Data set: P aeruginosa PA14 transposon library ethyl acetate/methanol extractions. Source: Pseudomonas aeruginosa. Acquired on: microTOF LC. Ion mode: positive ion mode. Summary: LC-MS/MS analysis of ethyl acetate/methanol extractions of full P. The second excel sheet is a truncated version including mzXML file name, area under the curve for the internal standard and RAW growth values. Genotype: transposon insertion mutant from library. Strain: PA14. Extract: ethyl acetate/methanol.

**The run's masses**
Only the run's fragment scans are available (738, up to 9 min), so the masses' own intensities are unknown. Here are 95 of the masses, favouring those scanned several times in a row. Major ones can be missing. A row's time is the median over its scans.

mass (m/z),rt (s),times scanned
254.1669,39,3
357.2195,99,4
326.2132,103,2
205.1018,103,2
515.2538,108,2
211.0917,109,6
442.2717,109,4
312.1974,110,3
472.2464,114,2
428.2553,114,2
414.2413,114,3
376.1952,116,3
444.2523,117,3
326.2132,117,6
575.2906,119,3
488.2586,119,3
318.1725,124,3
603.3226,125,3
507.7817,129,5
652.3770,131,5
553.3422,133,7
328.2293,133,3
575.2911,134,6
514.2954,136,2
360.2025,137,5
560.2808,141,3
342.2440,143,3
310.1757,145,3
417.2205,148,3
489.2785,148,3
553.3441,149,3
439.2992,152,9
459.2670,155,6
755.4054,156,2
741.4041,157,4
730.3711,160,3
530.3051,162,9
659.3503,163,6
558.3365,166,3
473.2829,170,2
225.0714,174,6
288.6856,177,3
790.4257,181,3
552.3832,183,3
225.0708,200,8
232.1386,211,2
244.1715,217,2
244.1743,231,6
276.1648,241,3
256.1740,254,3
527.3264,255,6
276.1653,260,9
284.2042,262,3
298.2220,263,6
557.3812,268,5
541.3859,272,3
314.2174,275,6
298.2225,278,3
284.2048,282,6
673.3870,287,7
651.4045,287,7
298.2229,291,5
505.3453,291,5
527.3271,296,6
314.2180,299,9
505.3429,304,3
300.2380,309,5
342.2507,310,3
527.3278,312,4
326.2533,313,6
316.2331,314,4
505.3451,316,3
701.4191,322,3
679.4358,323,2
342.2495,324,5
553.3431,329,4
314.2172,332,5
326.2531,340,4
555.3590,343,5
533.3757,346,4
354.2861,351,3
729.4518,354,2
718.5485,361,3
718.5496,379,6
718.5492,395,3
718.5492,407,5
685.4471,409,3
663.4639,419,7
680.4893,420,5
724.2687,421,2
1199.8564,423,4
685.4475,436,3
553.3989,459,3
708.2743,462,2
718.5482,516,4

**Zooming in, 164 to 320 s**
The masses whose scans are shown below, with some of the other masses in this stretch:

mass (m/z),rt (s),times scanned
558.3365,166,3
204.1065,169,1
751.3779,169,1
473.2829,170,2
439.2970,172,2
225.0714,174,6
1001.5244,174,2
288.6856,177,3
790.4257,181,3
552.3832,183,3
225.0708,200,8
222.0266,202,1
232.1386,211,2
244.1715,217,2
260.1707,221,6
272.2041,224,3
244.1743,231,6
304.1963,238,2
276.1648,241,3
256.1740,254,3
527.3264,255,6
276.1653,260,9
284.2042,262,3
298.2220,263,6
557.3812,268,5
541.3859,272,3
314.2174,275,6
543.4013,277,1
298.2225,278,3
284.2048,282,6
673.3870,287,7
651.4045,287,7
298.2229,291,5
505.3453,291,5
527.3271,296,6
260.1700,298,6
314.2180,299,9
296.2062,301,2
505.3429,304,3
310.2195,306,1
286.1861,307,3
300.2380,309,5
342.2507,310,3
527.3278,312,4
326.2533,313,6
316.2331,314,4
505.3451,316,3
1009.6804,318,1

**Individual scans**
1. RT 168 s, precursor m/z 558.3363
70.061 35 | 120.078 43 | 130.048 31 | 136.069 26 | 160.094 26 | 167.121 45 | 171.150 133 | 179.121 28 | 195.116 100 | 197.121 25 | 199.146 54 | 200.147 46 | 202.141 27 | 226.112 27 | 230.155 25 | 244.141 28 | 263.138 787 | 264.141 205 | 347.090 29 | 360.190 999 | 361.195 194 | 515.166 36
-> [M+H]+ of C29H43N5O6; probably CC(C)C(N)C(=O)NC(C(=O)N1CCCC1C(=O)N1CCCC1C(=O)NC(Cc1ccccc1)C(=O)O)C(C)C or a near isomer. Likely class: Polypeptides.
Annotated peaks:
- 171.150: C9H19N2O+
- 195.116: C15H15+
- 263.138: C14H19N2O3+

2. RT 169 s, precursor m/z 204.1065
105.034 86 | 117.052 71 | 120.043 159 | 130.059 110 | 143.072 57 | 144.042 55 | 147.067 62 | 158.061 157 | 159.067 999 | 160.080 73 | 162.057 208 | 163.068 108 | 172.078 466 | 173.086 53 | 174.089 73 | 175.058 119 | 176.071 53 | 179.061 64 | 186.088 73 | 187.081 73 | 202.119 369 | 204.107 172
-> Probably not a sample metabolite as such: calcium adduct ion, CaC9H19NNa+.

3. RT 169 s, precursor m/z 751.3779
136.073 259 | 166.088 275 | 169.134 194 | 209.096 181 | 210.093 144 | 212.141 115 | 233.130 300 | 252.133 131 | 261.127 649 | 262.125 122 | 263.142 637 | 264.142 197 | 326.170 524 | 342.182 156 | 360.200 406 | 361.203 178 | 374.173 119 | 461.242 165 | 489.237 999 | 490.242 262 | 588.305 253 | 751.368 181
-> [M+H]+ of C38H50N6O10; probably CC(C)C(NC(=O)C1CCCN1C(=O)C(N)Cc1ccc(O)cc1)C(=O)NC(CCC(=O)O)C(=O)N1CCCC1C(=O)NC(Cc1ccccc1)C(=O)O or a near isomer.
Annotated peaks:
- 166.088: C9H12NO2+
- 169.134: C9H17N2O+
- 209.096: C15H13O+
- 210.093: C14H12NO+
- 261.127: C19H17O+
- 262.125: C18H16NO+
- 264.142: C11H22NO6+
- 751.368: precursor

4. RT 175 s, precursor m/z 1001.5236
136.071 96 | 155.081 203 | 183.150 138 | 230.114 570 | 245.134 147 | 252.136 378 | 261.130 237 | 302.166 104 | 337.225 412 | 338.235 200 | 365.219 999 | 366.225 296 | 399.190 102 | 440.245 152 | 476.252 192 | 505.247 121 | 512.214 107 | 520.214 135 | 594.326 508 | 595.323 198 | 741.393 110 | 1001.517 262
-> Likely formula C50H68N10O12 ([M+H]+, ion C50H69N10O12+). A better scan would help confirm this.
Chance of each structure for C50H68N10O12 [M+H]+:
- CCC(C)C(NC(=O)C1CCCN1C(=O)CNC(=O)C1CCCN1C(=O)C(Cc1ccccc1)NC(=O)C1CCCN1C(=O)C(N)Cc1ccc(O)cc1)C(=O)N1CCCC1C(=O)NC(CC(N)=O)C(=O)O (0.24)
- other (0.76)
Annotated peaks:
- 136.071: C3H10N3O3+
- 183.150: C10H19N2O+
- 1001.517: precursor

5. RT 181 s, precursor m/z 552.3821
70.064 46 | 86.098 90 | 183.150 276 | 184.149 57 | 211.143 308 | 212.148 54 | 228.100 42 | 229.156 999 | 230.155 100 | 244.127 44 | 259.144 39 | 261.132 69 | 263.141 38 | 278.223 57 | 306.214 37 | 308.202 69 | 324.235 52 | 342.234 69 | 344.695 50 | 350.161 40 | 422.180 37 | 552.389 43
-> Likely formula C28H49N5O6 ([M+H]+, ion C28H50N5O6+). A better scan would help confirm this.
Chance of each structure for C28H49N5O6 [M+H]+:
- CCC(C)C(N)C(=O)N1CCCC1C(=O)NC(C(=O)N1CCCC1C(=O)NC(C(=O)O)C(C)CC)C(C)CC (in silico) (0.11)
- CC(C)CC(N)C(=O)N1CCCC1C(=O)NC(CC(C)C)C(=O)N1CCCC1C(=O)NC(CC(C)C)C(=O)O (0.04)
- other (0.85)
Annotated peaks:
- 70.064: C4H8N+
- 86.098: C5H12N+
- 183.150: C10H19N2O+
- 230.155: C15H20NO+
- 278.223: C16H28N3O+
- 324.235: C15H34NO6+
- 342.234: C12H32N5O6+
- 350.161: C18H24NO6+

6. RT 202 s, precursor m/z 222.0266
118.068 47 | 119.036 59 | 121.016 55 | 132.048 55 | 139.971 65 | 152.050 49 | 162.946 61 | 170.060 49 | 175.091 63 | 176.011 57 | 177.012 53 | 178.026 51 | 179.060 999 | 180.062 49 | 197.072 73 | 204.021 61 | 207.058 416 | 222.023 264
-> Probably not a sample metabolite as such: calcium adduct ion, CaC9H12NOS+.

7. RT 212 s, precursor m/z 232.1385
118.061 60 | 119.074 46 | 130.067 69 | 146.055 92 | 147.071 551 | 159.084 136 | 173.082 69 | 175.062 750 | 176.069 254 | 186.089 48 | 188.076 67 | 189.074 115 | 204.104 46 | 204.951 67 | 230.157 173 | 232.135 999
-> Probably not a sample metabolite as such: calcium adduct ion, CaC13H22N+. A better scan would help confirm this.

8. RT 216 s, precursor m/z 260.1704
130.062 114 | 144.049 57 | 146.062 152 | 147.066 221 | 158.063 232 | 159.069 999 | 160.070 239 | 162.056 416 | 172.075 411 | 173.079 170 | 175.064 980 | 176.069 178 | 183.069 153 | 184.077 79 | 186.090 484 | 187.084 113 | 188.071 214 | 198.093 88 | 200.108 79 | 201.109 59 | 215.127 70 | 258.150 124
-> Probably not a sample metabolite as such: calcium adduct ion, CaC15H26N+.

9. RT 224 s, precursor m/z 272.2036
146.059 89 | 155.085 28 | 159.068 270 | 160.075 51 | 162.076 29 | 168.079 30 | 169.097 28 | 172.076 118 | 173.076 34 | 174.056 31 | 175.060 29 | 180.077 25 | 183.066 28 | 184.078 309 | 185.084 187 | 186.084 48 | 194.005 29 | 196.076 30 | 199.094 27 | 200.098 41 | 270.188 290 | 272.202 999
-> Likely formula C18H25NO ([M+H]+, ion C18H26NO+).

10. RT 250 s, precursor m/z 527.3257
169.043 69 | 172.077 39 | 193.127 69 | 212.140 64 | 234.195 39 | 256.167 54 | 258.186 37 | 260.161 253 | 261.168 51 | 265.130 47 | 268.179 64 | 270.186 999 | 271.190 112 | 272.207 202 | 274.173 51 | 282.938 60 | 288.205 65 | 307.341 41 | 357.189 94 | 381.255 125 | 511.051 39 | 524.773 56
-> Ion formula probably C26H48NaO9+. A better scan would help confirm this. Some main peaks are unassigned, so the spectrum may be mixed.

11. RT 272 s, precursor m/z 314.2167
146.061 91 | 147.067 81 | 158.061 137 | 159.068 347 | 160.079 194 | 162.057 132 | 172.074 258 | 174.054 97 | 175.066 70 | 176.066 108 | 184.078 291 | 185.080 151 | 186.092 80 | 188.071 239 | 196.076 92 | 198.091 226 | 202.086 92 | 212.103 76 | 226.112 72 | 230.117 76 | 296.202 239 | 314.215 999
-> Likely formula C20H27NO2 ([M+H]+, ion C20H28NO2+).
Annotated peaks:
- 146.061: C9H8NO+
- 158.061: C10H8NO+
- 172.074: C11H10NO+
- 174.054: C10H8NO2+
- 186.092: C12H12NO+
- 188.071: C11H10NO2+
- 198.091: C13H12NO+
- 202.086: C12H12NO2+
- 230.117: C14H16NO2+
- 296.202: C20H26NO+
- 314.215: precursor

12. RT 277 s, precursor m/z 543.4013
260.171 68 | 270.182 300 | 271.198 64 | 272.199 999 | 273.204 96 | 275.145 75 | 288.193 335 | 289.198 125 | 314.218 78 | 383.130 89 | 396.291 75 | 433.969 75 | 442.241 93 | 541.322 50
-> Ion formula probably C36H51N2O2+.
Annotated peaks:
- 272.199: C18H26NO+
- 275.145: C20H19O+
- 288.193: C18H26NO2+
- 396.291: C26H38NO2+

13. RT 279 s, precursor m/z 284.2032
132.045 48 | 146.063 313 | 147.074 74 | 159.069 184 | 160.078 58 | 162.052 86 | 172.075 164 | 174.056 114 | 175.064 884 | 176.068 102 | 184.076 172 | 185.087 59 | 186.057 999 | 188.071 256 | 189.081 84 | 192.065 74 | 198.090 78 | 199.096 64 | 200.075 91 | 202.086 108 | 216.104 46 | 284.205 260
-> Ion formula probably C19H26NO+. A better scan would help confirm this. Some main peaks are unassigned, so the spectrum may be mixed.

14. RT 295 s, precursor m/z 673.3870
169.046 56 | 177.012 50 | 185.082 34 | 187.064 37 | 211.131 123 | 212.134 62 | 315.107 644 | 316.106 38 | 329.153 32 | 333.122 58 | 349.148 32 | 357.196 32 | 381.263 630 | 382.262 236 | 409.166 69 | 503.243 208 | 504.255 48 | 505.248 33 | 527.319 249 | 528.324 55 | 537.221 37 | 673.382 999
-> [M+Na]+ of C32H58O13; a weak lead is Rha-Rha-C10-C10, CCCCCCCC(CC(=O)O)OC(=O)CC(CCCCCCC)OC1OC(C)C(O)C(O)C1OC1OC(C)C(O)C(O)C1O or something close to it. Likely class: Fatty Acyls.
Annotated peaks:
- 169.046: C6H10NaO4+
- 185.082: C9H13O4+
- 527.319: C26H48NaO9+
- 673.382: precursor

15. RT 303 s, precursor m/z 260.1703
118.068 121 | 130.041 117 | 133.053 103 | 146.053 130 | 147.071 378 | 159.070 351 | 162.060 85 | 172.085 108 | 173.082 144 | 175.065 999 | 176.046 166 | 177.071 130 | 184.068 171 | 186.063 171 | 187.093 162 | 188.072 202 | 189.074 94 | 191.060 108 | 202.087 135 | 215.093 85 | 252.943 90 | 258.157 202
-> Probably not a sample metabolite as such: calcium adduct ion, CaC15H26N+. A better scan would help confirm this.

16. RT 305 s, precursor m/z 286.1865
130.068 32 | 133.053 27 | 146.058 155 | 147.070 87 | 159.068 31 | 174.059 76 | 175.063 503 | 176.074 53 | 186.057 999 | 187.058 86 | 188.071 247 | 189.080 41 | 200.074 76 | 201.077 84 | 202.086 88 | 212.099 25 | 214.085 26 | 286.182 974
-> Probably not a sample metabolite as such: calcium adduct ion, CaC15H29NNa+.

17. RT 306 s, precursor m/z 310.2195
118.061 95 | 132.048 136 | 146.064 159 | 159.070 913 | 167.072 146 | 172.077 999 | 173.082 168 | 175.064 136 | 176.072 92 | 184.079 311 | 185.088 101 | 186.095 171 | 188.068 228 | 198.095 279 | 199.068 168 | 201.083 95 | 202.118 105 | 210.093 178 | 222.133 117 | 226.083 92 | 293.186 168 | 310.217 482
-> Ion formula probably C21H28NO+. A better scan would help confirm this. Some main peaks are unassigned, so the spectrum may be mixed.

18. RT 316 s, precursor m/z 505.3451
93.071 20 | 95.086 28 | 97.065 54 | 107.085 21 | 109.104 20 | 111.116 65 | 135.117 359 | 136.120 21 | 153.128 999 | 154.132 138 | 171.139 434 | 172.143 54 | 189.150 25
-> [M+H]+ of C26H48O9; probably Rha-C10-C10, CCCCCCCC(CC(=O)O)OC(=O)CC(CCCCCCC)OC1OC(C)C(O)C(O)C1O or a near isomer. Likely class: Fatty Acyls.
Annotated peaks:
- 97.065: C6H9O+
- 111.116: C8H15+
- 135.117: C10H15+
- 153.128: C10H17O+
- 171.139: C10H19O2+

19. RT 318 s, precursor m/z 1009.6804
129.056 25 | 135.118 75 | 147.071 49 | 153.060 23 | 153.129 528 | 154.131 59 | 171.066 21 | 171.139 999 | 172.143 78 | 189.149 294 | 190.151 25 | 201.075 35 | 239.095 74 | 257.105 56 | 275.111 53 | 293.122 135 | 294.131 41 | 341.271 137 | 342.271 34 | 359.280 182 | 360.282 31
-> Comes out with scan 18, and the two masses fit one molecule, C26H48O9, as [M+H]+ there and [2M+H]+ here. [2M+H]+ of C26H48O9; a weak lead is Rha-C10-C10, CCCCCCCC(CC(=O)O)OC(=O)CC(CCCCCCC)OC1OC(C)C(O)C(O)C1O or something close to it. This ion alone may not settle the call.
Annotated peaks:
- 135.118: C10H15+
- 153.129: C10H17O+
- 171.139: C10H19O2+
- 189.149: C10H21O3+
- 257.105: C12H17O6+
- 275.111: C12H19O7+
- 293.122: C12H21O8+
- 341.271: C20H37O4+
- 359.280: C20H39O5+

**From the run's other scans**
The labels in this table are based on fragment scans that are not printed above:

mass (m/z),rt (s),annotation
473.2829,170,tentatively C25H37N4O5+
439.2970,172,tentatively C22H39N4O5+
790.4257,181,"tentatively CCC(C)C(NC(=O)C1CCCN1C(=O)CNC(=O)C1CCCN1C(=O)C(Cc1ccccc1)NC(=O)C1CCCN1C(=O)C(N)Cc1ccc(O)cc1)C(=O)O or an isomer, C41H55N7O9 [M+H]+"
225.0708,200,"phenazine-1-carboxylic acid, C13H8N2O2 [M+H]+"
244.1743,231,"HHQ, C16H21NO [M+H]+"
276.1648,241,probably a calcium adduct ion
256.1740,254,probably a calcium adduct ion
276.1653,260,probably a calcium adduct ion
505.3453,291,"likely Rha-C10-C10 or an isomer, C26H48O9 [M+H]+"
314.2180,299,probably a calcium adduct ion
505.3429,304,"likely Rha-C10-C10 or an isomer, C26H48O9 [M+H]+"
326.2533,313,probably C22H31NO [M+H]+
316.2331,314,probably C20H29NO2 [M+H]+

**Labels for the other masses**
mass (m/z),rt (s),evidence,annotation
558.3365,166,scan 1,"likely CC(C)C(N)C(=O)NC(C(=O)N1CCCC1C(=O)N1CCCC1C(=O)NC(Cc1ccccc1)C(=O)O)C(C)C or an isomer, C29H43N5O6 [M+H]+"
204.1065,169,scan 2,probably a calcium adduct ion
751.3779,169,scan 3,"likely CC(C)C(NC(=O)C1CCCN1C(=O)C(N)Cc1ccc(O)cc1)C(=O)NC(CCC(=O)O)C(=O)N1CCCC1C(=O)NC(Cc1ccccc1)C(=O)O or an isomer, C38H50N6O10 [M+H]+"
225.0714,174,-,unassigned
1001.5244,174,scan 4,probably C50H68N10O12 [M+H]+
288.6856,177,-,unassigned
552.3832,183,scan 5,probably C28H49N5O6 [M+H]+
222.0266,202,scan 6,probably a calcium adduct ion
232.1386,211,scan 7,probably a calcium adduct ion
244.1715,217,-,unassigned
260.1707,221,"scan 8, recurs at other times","probably a calcium adduct ion (perhaps background, or a peak's tail)"
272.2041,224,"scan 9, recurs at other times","probably C18H25NO [M+H]+ (perhaps background, or a peak's tail)"
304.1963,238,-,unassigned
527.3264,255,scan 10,tentatively C26H48NaO9+ (the spectrum may be mixed)
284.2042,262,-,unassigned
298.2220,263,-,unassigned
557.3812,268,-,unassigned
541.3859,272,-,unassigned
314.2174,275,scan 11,probably C20H27NO2 [M+H]+
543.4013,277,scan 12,tentatively C36H51N2O2+
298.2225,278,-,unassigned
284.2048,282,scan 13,tentatively C19H26NO+ (the spectrum may be mixed)
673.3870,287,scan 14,"tentatively Rha-Rha-C10-C10 or an isomer, C32H58O13 [M+Na]+"
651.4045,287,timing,probably [M+H]+ of the molecule that gives 673.3870 (tentatively Rha-Rha-C10-C10 or an isomer)
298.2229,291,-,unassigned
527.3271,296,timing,probably [M+Na]+ of the molecule that gives 505.3453 (likely Rha-C10-C10 or an isomer)
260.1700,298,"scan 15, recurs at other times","probably a calcium adduct ion (perhaps background, or a peak's tail)"
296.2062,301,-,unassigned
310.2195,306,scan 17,tentatively C21H28NO+ (the spectrum may be mixed)
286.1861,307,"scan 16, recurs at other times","probably a calcium adduct ion (perhaps background, or a peak's tail)"
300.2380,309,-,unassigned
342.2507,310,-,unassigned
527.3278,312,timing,probably [M+Na]+ of the molecule that gives 505.3451 (likely Rha-C10-C10 or an isomer)
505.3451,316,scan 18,"likely Rha-C10-C10 or an isomer, C26H48O9 [M+H]+"
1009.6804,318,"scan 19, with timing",probably [2M+H]+ of the molecule that gives 505.3451 (likely Rha-C10-C10 or an isomer)

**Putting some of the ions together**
- At 287 s, 2 masses probably come from one molecule, tentatively Rha-Rha-C10-C10 or an isomer (C32H58O13): 673.3870 [M+Na]+ and 651.4045 [M+H]+.
- At 291 s, 2 masses probably come from one molecule, likely Rha-C10-C10 or an isomer (C26H48O9): 505.3453 [M+H]+ and 527.3271 [M+Na]+.
- At 316 s, 3 masses probably come from one molecule, likely Rha-C10-C10 or an isomer (C26H48O9): 505.3451 [M+H]+, 527.3278 [M+Na]+ and 1009.6804 [2M+H]+.